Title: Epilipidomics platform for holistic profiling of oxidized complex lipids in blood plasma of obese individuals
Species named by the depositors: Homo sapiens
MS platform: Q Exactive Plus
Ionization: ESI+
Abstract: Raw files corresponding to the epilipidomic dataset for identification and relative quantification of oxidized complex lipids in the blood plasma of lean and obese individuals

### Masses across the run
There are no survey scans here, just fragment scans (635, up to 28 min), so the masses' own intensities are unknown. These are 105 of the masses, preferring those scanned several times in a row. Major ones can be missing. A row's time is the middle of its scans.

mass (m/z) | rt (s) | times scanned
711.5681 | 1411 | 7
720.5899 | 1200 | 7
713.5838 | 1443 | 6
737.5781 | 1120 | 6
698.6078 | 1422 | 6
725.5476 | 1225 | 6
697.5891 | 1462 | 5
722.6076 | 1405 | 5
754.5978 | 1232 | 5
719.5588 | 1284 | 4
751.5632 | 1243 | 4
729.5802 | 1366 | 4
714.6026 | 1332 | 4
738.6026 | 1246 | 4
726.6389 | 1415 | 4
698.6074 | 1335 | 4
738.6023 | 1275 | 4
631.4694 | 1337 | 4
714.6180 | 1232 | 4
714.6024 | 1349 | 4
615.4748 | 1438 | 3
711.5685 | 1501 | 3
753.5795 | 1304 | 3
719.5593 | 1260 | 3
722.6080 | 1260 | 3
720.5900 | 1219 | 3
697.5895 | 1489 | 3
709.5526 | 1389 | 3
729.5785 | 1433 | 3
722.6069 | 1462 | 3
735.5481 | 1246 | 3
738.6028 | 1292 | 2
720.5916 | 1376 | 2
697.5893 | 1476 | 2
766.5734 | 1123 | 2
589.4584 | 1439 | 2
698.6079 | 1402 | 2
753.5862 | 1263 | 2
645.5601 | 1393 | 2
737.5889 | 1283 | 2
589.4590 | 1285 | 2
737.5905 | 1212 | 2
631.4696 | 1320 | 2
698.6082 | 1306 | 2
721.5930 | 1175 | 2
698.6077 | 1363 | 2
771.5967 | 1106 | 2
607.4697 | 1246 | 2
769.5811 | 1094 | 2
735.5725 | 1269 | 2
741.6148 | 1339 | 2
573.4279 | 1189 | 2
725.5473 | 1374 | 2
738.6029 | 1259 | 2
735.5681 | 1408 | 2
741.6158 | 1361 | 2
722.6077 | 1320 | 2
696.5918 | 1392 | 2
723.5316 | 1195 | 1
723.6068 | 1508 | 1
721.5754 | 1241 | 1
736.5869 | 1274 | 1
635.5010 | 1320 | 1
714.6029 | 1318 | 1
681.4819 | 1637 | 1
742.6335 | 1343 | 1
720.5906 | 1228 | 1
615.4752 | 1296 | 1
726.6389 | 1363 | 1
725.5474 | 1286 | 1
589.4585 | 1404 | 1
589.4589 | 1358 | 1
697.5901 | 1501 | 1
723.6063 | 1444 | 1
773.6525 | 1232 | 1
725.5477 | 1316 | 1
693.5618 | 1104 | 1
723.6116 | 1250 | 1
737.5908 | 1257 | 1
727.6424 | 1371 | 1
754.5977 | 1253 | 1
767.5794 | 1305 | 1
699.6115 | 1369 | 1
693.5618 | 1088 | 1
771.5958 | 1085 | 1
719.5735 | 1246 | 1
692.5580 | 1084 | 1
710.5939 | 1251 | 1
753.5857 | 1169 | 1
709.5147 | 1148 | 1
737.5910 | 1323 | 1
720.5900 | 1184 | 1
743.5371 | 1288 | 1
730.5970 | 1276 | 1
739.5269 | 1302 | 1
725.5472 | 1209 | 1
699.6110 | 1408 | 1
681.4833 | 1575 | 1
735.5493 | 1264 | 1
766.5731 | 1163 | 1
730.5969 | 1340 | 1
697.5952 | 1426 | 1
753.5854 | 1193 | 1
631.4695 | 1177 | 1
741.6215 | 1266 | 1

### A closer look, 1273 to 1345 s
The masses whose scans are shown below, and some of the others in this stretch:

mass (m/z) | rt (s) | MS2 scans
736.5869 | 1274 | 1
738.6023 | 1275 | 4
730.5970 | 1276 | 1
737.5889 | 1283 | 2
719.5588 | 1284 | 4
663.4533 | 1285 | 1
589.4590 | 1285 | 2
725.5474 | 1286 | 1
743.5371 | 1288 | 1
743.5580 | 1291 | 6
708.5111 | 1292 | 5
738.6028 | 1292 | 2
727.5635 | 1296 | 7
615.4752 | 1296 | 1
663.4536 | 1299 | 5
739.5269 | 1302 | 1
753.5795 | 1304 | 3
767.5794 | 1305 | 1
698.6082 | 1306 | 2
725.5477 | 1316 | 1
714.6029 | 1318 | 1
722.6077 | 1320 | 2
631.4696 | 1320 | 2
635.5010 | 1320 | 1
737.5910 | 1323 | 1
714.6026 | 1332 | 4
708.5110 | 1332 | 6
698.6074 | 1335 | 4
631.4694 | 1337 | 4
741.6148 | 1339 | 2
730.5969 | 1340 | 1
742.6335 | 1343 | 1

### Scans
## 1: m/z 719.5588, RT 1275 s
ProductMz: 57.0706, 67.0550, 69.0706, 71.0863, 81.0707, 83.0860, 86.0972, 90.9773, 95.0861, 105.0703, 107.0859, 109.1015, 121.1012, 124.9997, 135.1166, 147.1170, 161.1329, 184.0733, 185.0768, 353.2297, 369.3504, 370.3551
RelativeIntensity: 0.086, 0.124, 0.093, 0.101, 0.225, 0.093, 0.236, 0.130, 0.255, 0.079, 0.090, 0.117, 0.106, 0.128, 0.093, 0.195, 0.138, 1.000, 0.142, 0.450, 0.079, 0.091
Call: Small ions: 109.1015 C8H13+, 107.0859 C8H11+, 105.0703 C8H9+, 95.0861 C7H11+, 86.0972 C5H12N+, 83.0860 C6H11+, 71.0863 C5H11+, 69.0706 C5H9+.

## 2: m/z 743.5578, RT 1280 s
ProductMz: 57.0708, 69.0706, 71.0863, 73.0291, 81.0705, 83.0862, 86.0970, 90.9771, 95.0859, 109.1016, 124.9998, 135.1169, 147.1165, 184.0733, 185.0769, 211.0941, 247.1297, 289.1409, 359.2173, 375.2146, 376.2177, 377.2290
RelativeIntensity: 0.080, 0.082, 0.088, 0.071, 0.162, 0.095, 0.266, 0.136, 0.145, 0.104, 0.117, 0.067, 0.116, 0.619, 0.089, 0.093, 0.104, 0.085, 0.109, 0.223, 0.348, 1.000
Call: Small ions: 109.1016 C8H13+, 95.0859 C7H11+, 86.0970 C5H12N+, 83.0862 C6H11+, 81.0705 C6H9+, 73.0291 C3H5O2+, 69.0706 C5H9+.

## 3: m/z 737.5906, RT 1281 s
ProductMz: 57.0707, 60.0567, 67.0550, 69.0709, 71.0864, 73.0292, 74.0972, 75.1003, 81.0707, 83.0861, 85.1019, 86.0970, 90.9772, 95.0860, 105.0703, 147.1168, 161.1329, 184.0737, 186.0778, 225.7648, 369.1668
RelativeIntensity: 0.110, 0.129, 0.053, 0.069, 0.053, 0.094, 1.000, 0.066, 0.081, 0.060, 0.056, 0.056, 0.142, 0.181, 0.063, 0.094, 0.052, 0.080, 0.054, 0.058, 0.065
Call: Small ions: 105.0703 C8H9+, 95.0860 C7H11+, 86.0970 C5H12N+, 85.1019 C6H13+, 83.0861 C6H11+, 74.0972 C4H12N+, 67.0550 C5H7+.

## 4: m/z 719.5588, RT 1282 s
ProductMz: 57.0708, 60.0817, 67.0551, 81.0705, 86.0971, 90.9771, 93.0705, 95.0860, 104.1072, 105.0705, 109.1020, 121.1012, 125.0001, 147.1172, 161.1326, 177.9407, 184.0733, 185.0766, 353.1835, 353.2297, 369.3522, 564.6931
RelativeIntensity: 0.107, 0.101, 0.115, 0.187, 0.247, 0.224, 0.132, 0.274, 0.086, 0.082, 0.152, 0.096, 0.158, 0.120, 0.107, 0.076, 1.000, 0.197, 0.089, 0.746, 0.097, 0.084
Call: Small ions: 109.1020 C8H13+, 105.0705 C8H9+, 104.1072 C5H14NO+, 95.0860 C7H11+, 93.0705 C7H9+, 86.0971 C5H12N+, 81.0705 C6H9+.

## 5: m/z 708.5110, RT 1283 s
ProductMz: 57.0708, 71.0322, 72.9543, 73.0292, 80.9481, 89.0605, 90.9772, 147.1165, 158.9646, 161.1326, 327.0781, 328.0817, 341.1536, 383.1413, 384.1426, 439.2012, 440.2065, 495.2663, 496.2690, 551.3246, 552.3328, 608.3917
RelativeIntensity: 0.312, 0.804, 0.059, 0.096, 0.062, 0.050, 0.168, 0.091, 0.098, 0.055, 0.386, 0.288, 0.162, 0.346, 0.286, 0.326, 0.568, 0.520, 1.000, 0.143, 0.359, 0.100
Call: Small ions: 89.0605 C4H9O2+, 73.0292 C3H5O2+.

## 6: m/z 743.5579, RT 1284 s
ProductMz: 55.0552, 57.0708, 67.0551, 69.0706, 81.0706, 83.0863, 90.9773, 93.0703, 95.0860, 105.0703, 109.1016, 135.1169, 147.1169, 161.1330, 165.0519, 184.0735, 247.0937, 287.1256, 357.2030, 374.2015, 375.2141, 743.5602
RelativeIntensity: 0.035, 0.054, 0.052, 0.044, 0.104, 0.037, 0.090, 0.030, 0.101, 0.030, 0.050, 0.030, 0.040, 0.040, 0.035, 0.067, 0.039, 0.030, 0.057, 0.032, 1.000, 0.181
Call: Best ion formula, uncertain: C47H76NaO5+. This ion alone may not settle the call.

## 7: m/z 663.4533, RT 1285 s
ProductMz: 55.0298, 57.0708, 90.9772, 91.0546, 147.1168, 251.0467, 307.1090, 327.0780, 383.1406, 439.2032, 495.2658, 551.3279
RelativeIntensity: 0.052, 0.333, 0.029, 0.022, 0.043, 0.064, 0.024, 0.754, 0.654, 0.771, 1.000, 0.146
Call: Composition C42H64O4P+; not identified further.

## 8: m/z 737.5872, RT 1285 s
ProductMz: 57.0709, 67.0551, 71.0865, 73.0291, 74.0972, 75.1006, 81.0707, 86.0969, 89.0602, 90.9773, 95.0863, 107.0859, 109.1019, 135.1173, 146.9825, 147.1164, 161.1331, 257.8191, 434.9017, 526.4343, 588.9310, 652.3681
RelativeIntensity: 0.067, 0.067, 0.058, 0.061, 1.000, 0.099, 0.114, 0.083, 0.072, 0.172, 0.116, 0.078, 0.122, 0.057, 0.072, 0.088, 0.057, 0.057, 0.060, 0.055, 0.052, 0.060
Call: Small ions: 109.1019 C8H13+, 107.0859 C8H11+, 95.0863 C7H11+, 89.0602 C4H9O2+, 86.0969 C5H12N+, 74.0972 C4H12N+, 73.0291 C3H5O2+. Tentative formulas, best first: C39H81N2O10+, score 0.08.

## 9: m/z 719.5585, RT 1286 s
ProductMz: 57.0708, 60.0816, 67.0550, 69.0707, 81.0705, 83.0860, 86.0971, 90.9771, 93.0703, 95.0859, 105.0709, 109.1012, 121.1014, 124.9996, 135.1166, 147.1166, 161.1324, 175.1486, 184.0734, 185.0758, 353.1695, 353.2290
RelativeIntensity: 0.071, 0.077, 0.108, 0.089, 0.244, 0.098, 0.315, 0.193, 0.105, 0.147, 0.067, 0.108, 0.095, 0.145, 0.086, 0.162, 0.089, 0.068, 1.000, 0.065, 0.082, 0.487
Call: Small ions: 109.1012 C8H13+, 95.0859 C7H11+, 93.0703 C7H9+, 86.0971 C5H12N+, 83.0860 C6H11+, 81.0705 C6H9+.

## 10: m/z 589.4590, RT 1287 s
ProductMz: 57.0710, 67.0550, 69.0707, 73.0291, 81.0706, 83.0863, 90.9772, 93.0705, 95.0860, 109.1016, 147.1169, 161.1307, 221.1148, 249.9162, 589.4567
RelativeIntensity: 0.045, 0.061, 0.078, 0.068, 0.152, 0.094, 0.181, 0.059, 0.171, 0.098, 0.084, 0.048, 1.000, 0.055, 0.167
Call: A weak lead: CE 11:2;O, C38H62O3, [M+Na]+. Estimated probability 0.59.
Annotated peaks:
  57.0710 C4H9+
  67.0550 C5H7+
  69.0707 C5H9+
  73.0291 C3H5O2+
  81.0706 C6H9+
  83.0863 C6H11+
  93.0705 C7H9+
  95.0860 C7H11+
  109.1016 C8H13+
  221.1148 C11H18NaO3+
  589.4567 precursor

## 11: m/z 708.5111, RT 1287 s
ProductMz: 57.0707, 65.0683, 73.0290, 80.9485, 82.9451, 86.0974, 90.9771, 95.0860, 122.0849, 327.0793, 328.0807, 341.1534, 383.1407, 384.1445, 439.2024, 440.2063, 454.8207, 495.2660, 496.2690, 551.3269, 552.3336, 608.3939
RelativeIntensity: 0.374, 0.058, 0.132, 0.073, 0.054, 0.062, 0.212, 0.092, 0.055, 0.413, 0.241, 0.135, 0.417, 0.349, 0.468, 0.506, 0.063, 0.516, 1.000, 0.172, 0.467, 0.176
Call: Small ions: 95.0860 C7H11+, 73.0290 C3H5O2+.

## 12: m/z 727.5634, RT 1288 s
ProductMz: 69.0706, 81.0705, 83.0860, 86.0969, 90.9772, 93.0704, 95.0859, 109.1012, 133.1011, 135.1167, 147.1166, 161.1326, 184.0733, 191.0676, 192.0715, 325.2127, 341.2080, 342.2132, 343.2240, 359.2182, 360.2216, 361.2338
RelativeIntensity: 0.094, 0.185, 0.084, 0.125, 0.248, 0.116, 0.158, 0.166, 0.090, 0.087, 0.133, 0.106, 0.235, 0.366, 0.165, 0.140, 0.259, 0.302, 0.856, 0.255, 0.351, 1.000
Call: Small ions: 109.1012 C8H13+, 95.0859 C7H11+, 93.0704 C7H9+, 86.0969 C5H12N+, 83.0860 C6H11+, 81.0705 C6H9+, 69.0706 C5H9+.

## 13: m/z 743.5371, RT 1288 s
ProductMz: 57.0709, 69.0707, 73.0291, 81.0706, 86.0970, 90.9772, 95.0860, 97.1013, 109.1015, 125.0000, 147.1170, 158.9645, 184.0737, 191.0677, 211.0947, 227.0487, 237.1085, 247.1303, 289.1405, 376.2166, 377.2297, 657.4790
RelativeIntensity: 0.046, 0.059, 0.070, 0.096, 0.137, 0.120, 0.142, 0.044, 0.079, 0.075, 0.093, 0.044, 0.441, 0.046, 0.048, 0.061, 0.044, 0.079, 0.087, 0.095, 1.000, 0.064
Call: Small ions: 109.1015 C8H13+, 95.0860 C7H11+, 86.0970 C5H12N+, 81.0706 C6H9+, 73.0291 C3H5O2+.

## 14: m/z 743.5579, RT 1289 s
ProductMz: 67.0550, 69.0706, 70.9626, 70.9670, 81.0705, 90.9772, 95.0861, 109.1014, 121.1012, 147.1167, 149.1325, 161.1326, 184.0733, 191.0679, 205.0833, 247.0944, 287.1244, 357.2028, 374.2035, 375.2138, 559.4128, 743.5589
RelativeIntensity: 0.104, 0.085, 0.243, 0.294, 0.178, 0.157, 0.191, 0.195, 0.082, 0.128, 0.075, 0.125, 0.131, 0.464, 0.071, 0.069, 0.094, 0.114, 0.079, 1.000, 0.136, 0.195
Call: Small ions: 109.1014 C8H13+, 95.0861 C7H11+, 81.0705 C6H9+, 69.0706 C5H9+.

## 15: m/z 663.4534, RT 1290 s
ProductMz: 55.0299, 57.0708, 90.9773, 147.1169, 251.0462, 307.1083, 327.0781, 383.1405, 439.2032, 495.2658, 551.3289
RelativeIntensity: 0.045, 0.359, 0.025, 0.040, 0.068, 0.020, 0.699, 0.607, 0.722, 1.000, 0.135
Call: Composition C42H64O4P+; not identified further.

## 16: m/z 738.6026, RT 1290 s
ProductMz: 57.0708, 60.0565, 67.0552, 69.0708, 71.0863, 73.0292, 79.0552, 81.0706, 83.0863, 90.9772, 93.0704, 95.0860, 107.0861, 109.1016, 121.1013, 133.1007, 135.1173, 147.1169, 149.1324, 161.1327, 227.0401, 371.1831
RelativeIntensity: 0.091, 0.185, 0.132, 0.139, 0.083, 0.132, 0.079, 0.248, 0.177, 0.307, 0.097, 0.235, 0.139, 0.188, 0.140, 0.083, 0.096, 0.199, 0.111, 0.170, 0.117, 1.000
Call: C47H80NO5+; most likely C47H76O5 as [M+NH4]+. No structure assigned. A better scan would help confirm this. Estimated probability 0.81.
Annotated peaks:
  57.0708 C4H9+
  67.0552 C5H7+
  69.0708 C5H9+
  71.0863 C5H11+
  73.0292 C3H5O2+
  79.0552 C6H7+
  81.0706 C6H9+
  83.0863 C6H11+
  93.0704 C7H9+
  95.0860 C7H11+
  107.0861 C8H11+
  109.1016 C8H13+
  149.1324 C11H17+
Candidates for C47H76O5 [M+NH4]+, with the chance of each:
  0.28 CCCCCC(O)C=CC1C(=O)CC(O)C1CC=CCCCC(=O)OC1CCC2(C)C(=CCC3C2CCC2(C)C(C(C)CCCC(C)C)CCC32)C1
  0.72 something else

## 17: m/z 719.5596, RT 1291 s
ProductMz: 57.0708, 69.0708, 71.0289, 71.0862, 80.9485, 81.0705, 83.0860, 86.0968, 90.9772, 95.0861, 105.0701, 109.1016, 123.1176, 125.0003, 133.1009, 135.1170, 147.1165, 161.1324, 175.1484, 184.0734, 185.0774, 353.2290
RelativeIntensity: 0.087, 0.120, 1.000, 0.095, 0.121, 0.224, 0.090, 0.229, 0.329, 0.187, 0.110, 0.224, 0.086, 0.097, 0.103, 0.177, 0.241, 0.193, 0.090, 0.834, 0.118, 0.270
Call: Small ions: 123.1176 C9H15+, 109.1016 C8H13+, 105.0701 C8H9+, 95.0861 C7H11+, 86.0968 C5H12N+, 83.0860 C6H11+, 81.0705 C6H9+, 71.0862 C5H11+.

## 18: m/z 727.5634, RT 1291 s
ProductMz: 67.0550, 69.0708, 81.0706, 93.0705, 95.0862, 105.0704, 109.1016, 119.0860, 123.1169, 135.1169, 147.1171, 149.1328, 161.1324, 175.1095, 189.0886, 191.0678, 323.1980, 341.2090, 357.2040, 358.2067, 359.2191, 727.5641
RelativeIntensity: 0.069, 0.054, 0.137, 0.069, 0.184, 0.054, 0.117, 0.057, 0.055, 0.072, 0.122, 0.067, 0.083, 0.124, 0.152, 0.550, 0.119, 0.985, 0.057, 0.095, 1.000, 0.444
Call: Best ion formula, uncertain: C47H76NaO4+.

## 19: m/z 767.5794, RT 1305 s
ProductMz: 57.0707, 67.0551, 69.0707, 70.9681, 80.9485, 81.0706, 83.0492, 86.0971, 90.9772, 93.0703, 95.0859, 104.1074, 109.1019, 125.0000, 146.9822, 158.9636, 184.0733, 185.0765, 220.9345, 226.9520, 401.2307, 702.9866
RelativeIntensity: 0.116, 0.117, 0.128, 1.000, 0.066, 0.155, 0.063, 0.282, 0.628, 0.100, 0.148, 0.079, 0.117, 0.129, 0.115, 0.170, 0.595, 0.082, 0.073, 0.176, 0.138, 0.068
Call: Small ions: 109.1019 C8H13+, 104.1074 C5H14NO+, 95.0859 C7H11+, 93.0703 C7H9+, 86.0971 C5H12N+, 83.0492 C5H7O+, 81.0706 C6H9+.

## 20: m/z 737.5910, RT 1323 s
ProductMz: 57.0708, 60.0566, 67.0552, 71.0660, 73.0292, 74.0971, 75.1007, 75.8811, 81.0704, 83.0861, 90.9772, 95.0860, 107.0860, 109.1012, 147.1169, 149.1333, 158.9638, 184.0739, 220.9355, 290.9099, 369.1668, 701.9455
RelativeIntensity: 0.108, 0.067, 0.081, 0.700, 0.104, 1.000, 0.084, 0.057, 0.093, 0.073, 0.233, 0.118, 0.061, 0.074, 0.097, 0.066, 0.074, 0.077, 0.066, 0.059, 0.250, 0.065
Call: Small ions: 149.1333 C11H17+, 109.1012 C8H13+, 107.0860 C8H11+, 95.0860 C7H11+, 83.0861 C6H11+, 81.0704 C6H9+, 74.0971 C4H12N+.

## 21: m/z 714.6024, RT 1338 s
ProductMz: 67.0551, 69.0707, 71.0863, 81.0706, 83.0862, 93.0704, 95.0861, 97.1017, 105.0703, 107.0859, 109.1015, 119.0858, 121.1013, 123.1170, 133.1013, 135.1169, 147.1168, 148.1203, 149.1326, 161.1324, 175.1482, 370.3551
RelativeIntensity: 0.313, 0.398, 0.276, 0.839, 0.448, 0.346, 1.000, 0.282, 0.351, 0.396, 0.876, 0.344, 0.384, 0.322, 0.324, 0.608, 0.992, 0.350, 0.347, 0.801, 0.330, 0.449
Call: Small ions: 123.1170 C9H15+, 119.0858 C9H11+, 109.1015 C8H13+, 107.0859 C8H11+, 105.0703 C8H9+, 97.1017 C7H13+, 95.0861 C7H11+, 93.0704 C7H9+, 83.0862 C6H11+, 81.0706 C6H9+.

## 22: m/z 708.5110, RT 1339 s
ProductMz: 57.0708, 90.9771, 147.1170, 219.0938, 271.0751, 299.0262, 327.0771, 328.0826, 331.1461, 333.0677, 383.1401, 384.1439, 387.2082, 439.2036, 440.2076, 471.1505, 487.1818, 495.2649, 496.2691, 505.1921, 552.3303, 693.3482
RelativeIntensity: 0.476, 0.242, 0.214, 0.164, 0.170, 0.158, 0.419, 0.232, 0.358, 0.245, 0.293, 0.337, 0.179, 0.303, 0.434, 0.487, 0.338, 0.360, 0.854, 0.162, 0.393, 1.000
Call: Unassigned.

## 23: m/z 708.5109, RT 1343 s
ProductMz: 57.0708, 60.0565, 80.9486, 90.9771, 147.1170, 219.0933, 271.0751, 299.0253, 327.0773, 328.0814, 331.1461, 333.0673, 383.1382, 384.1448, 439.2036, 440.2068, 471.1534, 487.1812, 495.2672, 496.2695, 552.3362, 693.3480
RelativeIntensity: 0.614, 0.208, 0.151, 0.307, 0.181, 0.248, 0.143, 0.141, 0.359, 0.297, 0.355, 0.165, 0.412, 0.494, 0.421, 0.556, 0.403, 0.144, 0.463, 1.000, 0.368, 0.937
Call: Not annotated.

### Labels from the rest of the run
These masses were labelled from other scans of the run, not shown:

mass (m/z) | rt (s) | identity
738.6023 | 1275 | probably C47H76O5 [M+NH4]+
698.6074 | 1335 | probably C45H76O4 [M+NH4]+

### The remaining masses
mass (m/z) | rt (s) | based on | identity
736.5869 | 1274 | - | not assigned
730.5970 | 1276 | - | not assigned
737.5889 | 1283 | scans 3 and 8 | not assigned
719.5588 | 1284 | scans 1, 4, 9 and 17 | not assigned
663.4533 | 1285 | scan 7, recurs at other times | probably C42H64O4P+ (perhaps background, or a peak's tail)
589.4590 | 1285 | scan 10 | tentatively CE 11:2;O, C38H62O3 [M+Na]+
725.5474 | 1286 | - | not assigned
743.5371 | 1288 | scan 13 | not assigned
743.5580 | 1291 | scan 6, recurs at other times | tentatively C47H76NaO5+ (perhaps background, or a peak's tail)
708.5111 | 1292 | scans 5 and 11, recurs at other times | not assigned (perhaps background, or a peak's tail)
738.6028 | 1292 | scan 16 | probably C47H76O5 [M+NH4]+
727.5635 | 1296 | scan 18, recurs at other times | tentatively C47H76NaO4+ (perhaps background, or a peak's tail)
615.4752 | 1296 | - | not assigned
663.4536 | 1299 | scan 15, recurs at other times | probably C42H64O4P+ (perhaps background, or a peak's tail)
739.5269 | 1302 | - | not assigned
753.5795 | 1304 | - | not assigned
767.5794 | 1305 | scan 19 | not assigned
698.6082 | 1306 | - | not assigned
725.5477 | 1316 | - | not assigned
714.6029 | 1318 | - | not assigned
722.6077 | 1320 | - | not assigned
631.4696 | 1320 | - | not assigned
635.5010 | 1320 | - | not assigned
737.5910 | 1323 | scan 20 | not assigned
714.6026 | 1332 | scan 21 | not assigned
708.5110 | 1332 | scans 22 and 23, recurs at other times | not assigned (perhaps background, or a peak's tail)
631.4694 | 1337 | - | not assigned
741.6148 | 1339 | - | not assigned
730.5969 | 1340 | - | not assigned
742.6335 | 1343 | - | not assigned